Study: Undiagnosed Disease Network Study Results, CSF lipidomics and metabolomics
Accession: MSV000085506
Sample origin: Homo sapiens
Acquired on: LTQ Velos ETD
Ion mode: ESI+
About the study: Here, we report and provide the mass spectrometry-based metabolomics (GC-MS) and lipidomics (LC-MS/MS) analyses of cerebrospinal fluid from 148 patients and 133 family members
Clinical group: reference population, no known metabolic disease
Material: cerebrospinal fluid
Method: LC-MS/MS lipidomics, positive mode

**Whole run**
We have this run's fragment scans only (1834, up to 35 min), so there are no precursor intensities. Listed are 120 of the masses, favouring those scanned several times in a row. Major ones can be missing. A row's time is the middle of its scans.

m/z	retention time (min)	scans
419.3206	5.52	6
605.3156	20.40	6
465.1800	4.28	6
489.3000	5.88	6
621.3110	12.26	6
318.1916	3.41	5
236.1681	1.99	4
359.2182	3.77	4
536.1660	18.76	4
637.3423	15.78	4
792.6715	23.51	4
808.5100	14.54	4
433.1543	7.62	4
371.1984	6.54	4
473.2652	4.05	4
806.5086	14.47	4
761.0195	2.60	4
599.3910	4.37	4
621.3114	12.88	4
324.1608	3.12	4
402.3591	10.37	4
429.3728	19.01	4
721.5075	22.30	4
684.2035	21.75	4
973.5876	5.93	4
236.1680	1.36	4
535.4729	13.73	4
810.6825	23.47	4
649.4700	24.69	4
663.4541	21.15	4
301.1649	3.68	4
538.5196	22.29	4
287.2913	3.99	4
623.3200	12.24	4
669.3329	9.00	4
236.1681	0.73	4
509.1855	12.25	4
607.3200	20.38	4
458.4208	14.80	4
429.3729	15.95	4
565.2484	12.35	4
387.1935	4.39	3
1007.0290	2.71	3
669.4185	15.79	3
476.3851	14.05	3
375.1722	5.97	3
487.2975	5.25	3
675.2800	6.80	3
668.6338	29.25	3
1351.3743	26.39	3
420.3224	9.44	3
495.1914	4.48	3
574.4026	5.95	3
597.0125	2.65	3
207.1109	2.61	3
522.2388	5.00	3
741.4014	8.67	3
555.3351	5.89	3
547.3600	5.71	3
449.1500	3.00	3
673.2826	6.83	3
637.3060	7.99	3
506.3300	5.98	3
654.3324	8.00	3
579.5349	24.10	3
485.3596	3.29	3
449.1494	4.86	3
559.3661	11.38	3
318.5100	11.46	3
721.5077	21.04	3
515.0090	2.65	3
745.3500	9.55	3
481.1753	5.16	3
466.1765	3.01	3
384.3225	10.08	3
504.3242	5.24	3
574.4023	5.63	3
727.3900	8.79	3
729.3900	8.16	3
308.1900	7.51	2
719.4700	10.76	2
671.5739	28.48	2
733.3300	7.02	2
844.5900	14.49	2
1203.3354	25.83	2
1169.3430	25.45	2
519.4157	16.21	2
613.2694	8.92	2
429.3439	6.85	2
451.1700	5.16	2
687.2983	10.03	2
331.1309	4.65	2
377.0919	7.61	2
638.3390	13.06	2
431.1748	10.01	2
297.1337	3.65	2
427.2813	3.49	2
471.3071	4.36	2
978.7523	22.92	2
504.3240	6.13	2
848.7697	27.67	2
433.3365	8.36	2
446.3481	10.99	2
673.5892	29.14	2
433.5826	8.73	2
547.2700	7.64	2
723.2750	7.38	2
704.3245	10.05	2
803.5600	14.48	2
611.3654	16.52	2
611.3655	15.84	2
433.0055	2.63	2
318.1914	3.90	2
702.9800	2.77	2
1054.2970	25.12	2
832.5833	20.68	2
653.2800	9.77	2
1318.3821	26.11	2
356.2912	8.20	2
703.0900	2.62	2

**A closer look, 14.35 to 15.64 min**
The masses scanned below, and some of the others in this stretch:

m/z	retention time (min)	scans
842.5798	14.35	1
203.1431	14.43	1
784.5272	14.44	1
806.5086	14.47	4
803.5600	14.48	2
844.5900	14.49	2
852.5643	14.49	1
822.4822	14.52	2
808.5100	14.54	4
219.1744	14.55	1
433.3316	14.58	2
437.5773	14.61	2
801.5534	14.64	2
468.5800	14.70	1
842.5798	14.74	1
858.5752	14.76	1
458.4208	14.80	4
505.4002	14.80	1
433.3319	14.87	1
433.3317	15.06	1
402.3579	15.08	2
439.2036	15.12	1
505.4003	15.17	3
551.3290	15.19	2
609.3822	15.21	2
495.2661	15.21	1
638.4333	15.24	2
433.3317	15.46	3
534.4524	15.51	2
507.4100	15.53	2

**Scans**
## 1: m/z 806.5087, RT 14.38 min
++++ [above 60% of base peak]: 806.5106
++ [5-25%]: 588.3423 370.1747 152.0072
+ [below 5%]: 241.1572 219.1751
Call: Tentatively CC(C)Cc1cc(Cn2c(=O)n(Cc3cc(CC(C)C)c(O)c(C(C)(C)C)c3)c(=O)n(Cc3cc(CC(C)C)c(O)c(C(C)(C)C)c3)c2=O)cc(C(C)(C)C)c1O or a related isomer (C48H69N3O6, [M+Na]+). Likely class: Benzene and substituted derivatives.
Peaks: 152.0072: C3H3N3NaO3+; 219.1751: C15H23O+; 241.1572: C15H22NaO+; 370.1747: C18H25N3NaO4+; 806.5106: C48H69N3NaO6+ (precursor)

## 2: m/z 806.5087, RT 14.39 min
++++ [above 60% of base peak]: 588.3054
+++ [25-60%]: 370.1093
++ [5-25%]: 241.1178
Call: Likely formula C48H69N3O6 ([M+Na]+, ion C48H69N3NaO6+). Likely class: Benzene and substituted derivatives. This scan alone may not settle the call.
Peaks: 241.1178: C11H17N2O4+; 370.1093: C23H16NO4+

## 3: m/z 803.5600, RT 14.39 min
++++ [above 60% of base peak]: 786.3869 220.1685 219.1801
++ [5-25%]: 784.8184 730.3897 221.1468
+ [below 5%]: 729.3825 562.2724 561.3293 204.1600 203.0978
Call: Tentative composition C48H73N4O6+. What was isolated is the M+2 isotope of that ion.

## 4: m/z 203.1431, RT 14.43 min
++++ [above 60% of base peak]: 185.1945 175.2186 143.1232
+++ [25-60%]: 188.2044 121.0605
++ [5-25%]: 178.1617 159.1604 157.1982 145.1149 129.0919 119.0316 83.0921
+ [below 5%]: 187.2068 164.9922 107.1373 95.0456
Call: Tentative composition C14H19O+. This scan alone may not settle the call. Some main peaks are unassigned, so the spectrum may be mixed.

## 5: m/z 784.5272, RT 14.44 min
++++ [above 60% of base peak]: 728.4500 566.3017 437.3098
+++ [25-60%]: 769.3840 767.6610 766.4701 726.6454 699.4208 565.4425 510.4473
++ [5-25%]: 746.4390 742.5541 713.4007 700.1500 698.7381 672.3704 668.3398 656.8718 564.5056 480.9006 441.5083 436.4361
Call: Comes out with scan 1, and together they fit one molecule, C48H69N3O6, as [M+Na]+ there and [M+H]+ here. So this ion is probably C48H70N3O6+.

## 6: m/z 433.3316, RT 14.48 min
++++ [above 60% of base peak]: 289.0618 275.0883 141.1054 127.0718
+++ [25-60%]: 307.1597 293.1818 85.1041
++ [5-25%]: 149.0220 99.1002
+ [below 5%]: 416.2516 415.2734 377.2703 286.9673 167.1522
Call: Tentative composition C27H45O4+. This scan alone may not settle the call. Some main peaks are unassigned, so the spectrum may be mixed.

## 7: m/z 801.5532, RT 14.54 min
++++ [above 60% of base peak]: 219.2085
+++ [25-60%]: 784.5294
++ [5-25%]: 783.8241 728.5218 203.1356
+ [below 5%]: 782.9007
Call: Tentative composition C48H73N4O6+. This scan alone may not settle the call.

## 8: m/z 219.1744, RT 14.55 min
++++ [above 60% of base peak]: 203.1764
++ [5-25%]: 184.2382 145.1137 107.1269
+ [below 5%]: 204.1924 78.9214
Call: Tentative composition C15H23O+. Some main peaks are unassigned, so the spectrum may be mixed.

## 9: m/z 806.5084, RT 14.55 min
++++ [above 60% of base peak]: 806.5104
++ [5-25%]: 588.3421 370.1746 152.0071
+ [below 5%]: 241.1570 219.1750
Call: Tentatively CC(C)Cc1cc(Cn2c(=O)n(Cc3cc(CC(C)C)c(O)c(C(C)(C)C)c3)c(=O)n(Cc3cc(CC(C)C)c(O)c(C(C)(C)C)c3)c2=O)cc(C(C)(C)C)c1O or a related isomer (C48H69N3O6, [M+Na]+). Likely class: Benzene and substituted derivatives.
Peaks: 152.0071: C3H3N3NaO3+; 219.1750: C15H23O+; 241.1570: C15H22NaO+; 370.1746: C18H25N3NaO4+; 806.5104: C48H69N3NaO6+ (precursor)

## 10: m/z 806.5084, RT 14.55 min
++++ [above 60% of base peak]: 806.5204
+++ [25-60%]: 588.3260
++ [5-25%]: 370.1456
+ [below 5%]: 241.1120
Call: Tentative composition C48H69N3NaO6+. This scan alone may not settle the call.

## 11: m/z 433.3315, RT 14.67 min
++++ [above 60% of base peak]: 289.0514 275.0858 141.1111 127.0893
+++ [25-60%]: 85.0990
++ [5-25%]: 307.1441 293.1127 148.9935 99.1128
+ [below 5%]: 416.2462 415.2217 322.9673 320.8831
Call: Tentative composition C27H45O4+. This scan alone may not settle the call. Some main peaks are unassigned, so the spectrum may be mixed.

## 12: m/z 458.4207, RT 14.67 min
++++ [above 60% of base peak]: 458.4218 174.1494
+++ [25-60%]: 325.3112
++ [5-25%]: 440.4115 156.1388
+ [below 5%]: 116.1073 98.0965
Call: Likely formula C27H55NO4 ([M+H]+, ion C27H56NO4+). Likely class: Fatty Acyls.
Peaks: 156.1388: C9H18NO+; 174.1494: C9H20NO2+; 325.3112: C21H41O2+; 440.4115: C27H54NO3+ loss of H2O; 458.4218: C27H56NO4+ (precursor)
Candidates for C27H55NO4 [M+H]+, with the chance of each: CCCCCCCCCCCCCCCCCC(=O)OC(C)CN(CC(C)O)CC(C)O (in silico) 10%; something else 90%

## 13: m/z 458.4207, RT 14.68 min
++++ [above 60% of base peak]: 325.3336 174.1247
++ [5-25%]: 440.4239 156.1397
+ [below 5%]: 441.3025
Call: Tentative composition C27H56NO4+. This scan alone may not settle the call.

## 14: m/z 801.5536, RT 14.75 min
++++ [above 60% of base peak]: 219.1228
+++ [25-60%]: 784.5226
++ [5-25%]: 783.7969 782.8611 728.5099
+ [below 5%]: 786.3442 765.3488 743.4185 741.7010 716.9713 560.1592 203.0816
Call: Likely formula C48H69N3O6 ([M+NH4]+, ion C48H73N4O6+). Another ion of the same compound would help confirm this.
Peaks: 203.0816: C11H11N2O2+; 219.1228: C10H19O5+

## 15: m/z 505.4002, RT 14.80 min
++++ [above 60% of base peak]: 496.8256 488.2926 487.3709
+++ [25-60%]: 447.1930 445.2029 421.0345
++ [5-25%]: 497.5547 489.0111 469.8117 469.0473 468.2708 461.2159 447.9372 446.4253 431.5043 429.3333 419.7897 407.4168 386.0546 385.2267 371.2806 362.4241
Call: Tentative composition C30H53N2O4+. This scan alone may not settle the call. Some main peaks are unassigned, so the spectrum may be mixed.

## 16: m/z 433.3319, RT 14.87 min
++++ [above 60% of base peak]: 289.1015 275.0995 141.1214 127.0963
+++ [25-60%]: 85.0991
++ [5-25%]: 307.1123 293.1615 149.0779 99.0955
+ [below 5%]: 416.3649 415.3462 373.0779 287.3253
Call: Tentative composition C27H45O4+. This scan alone may not settle the call. Some main peaks are unassigned, so the spectrum may be mixed.

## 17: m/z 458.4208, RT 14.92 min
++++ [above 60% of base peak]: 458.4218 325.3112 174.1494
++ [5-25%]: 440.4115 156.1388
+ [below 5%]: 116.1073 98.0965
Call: Likely formula C27H55NO4 ([M+H]+, ion C27H56NO4+). Likely class: Fatty Acyls.
Peaks: 156.1388: C9H18NO+; 174.1494: C9H20NO2+; 325.3112: C21H41O2+; 440.4115: C27H54NO3+ loss of H2O; 458.4218: C27H56NO4+ (precursor)
Candidates for C27H55NO4 [M+H]+, with the chance of each: CCCCCCCCCCCCCCCCCC(=O)OC(C)CN(CC(C)O)CC(C)O (in silico) 10%; something else 90%

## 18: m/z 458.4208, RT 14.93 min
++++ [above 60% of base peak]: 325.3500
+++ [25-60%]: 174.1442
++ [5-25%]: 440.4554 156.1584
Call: Composition C27H56NO4+; not identified further. This scan alone may not settle the call. Some main peaks are unassigned, so the spectrum may be mixed.

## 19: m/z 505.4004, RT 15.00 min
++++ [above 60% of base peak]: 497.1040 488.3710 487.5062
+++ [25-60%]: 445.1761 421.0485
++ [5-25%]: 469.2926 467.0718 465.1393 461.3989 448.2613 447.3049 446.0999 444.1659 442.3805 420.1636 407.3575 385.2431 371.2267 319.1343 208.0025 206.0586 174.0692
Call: Tentative composition C30H53N2O4+. This scan alone may not settle the call. Some main peaks are unassigned, so the spectrum may be mixed.

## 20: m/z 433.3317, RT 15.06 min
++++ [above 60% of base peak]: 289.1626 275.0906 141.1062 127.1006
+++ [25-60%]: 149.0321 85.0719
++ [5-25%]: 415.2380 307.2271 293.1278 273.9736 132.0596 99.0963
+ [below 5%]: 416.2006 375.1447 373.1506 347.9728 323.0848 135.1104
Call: Tentative composition C27H45O4+. This scan alone may not settle the call. Some main peaks are unassigned, so the spectrum may be mixed.

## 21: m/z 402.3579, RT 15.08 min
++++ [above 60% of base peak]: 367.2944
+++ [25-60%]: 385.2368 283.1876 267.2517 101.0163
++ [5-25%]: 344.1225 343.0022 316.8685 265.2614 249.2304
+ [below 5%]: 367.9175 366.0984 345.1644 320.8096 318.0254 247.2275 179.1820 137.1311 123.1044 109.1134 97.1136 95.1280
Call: Tentative composition C23H48NO4+. This scan alone may not settle the call. Some main peaks are unassigned, so the spectrum may be mixed.

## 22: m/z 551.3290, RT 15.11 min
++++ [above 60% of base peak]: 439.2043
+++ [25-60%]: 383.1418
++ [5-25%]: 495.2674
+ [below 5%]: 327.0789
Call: [M+H]+ of C34H47O4P; best candidate, uncertain: bis(2,4-ditert-butylphenyl) phenyl phosphate, CC(C)(C)c1ccc(OP(=O)(Oc2ccccc2)Oc2ccc(C(C)(C)C)cc2C(C)(C)C)c(C(C)(C)C)c1. Likely class: Organic phosphoric acids and derivatives.
Peaks: 383.1418: C22H24O4P+; 439.2043: C26H32O4P+; 495.2674: C30H40O4P+ loss of C4H8
Candidates for C34H47O4P [M+H]+, with the chance of each: bis(2,4-ditert-butylphenyl) phenyl phosphate, CC(C)(C)c1ccc(OP(=O)(Oc2ccccc2)Oc2ccc(C(C)(C)C)cc2C(C)(C)C)c(C(C)(C)C)c1 55%; something else 45%

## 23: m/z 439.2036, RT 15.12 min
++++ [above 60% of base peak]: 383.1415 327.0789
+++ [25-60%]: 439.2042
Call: Likely formula C26H31O4P ([M+H]+, ion C26H32O4P+).
Peaks: 327.0789: C18H16O4P+; 383.1415: C22H24O4P+ loss of C4H8; 439.2042: C26H32O4P+ (precursor)

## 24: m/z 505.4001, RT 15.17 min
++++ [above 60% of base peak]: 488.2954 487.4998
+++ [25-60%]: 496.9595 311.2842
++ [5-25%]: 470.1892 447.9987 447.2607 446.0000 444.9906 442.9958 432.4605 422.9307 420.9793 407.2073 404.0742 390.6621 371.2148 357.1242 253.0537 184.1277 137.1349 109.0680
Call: Tentative composition C30H53N2O4+. This scan alone may not settle the call. Some main peaks are unassigned, so the spectrum may be mixed.

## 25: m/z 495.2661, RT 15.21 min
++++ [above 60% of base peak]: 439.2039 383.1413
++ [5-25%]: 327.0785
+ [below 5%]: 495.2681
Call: [M+H]+ of C30H39O4P; best candidate, uncertain: tris(4-tert-butylphenyl) phosphate, CC(C)(C)c1ccc(OP(=O)(Oc2ccc(C(C)(C)C)cc2)Oc2ccc(C(C)(C)C)cc2)cc1. Likely class: Organic phosphoric acids and derivatives.
Peaks: 327.0785: C18H16O4P+; 383.1413: C22H24O4P+; 439.2039: C26H32O4P+ loss of C4H8; 495.2681: C30H40O4P+ (precursor)
Candidates for C30H39O4P [M+H]+, with the chance of each: tris(4-tert-butylphenyl) phosphate, CC(C)(C)c1ccc(OP(=O)(Oc2ccc(C(C)(C)C)cc2)Oc2ccc(C(C)(C)C)cc2)cc1 53%; Tris(tert-butylphenyl) phosphate, CC(C)(C)c1ccccc1OP(=O)(Oc1ccccc1C(C)(C)C)Oc1ccccc1C(C)(C)C 9%; tris[4-(2-methylpropyl)phenyl] phosphate, CC(C)Cc1ccc(OP(=O)(Oc2ccc(CC(C)C)cc2)Oc2ccc(CC(C)C)cc2)cc1 6%; something else 32%

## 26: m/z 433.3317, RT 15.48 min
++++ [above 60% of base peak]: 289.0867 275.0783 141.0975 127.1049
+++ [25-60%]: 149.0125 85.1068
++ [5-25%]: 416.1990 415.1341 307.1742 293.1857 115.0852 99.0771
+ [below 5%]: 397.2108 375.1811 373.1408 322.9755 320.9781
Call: Tentative composition C27H45O4+. This scan alone may not settle the call. Some main peaks are unassigned, so the spectrum may be mixed.

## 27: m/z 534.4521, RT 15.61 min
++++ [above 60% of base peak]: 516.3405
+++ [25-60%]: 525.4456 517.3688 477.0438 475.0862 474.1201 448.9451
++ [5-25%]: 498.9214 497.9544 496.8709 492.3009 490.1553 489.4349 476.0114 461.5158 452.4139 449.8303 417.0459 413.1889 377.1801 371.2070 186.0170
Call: Composition C33H60NO4+; not identified further. This scan alone may not settle the call. Some main peaks are unassigned, so the spectrum may be mixed.

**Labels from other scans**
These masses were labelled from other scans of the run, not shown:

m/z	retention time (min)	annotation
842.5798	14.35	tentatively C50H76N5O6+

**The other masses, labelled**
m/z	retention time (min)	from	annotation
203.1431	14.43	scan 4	tentatively C14H19O+ (the spectrum may be mixed)
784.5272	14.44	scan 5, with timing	probably [M+H]+ of the molecule that gives 806.5086 (C48H69N3O6), usually a lab contaminant
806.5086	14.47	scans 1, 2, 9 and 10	tentatively CC(C)Cc1cc(Cn2c(=O)n(Cc3cc(CC(C)C)c(O)c(C(C)(C)C)c3)c(=O)n(Cc3cc(CC(C)C)c(O)c(C(C)(C)C)c3)c2=O)cc(C(C)(C)C)c1O or an isomer, C48H69N3O6 [M+Na]+, usually a lab contaminant
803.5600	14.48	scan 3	perhaps an isotope peak of C48H73N4O6+
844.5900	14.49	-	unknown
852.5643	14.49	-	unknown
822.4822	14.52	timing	probably [M+K]+ of the molecule that gives 806.5086 (C48H69N3O6), usually a lab contaminant
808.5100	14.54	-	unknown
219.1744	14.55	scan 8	tentatively C15H23O+ (the spectrum may be mixed)
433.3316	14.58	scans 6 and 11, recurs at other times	tentatively C27H45O4+ (the spectrum may be mixed) (perhaps background, or a peak's tail)
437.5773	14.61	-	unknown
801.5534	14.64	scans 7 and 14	probably C48H69N3O6 [M+NH4]+
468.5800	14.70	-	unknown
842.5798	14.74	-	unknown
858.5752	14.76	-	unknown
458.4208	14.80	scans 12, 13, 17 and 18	probably C27H55NO4 [M+H]+
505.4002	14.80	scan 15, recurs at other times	tentatively C30H53N2O4+ (the spectrum may be mixed) (perhaps background, or a peak's tail)
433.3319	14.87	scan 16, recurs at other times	tentatively C27H45O4+ (the spectrum may be mixed) (perhaps background, or a peak's tail)
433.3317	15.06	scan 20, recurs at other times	tentatively C27H45O4+ (the spectrum may be mixed) (perhaps background, or a peak's tail)
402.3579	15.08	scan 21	tentatively C23H48NO4+ (the spectrum may be mixed)
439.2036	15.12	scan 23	probably C26H31O4P [M+H]+
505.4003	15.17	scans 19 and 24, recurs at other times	tentatively C30H53N2O4+ (the spectrum may be mixed) (perhaps background, or a peak's tail)
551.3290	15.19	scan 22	tentatively bis(2,4-ditert-butylphenyl) phenyl phosphate, C34H47O4P [M+H]+, usually a lab contaminant
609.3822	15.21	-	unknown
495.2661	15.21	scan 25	tentatively tris(4-tert-butylphenyl) phosphate, C30H39O4P [M+H]+, usually a lab contaminant
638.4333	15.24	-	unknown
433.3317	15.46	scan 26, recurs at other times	tentatively C27H45O4+ (the spectrum may be mixed) (perhaps background, or a peak's tail)
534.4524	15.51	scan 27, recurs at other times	probably C33H60NO4+ (the spectrum may be mixed) (perhaps background, or a peak's tail)
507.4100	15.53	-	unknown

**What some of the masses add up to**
- At 14.47 min, 3 masses probably come from one molecule, tentatively CC(C)Cc1cc(Cn2c(=O)n(Cc3cc(CC(C)C)c(O)c(C(C)(C)C)c3)c(=O)n(Cc3cc(CC(C)C)c(O)c(C(C)(C)C)c3)c2=O)cc(C(C)(C)C)c1O or an isomer (C48H69N3O6), usually a lab contaminant: 806.5086 [M+Na]+, 784.5272 [M+H]+ and 822.4822 [M+K]+.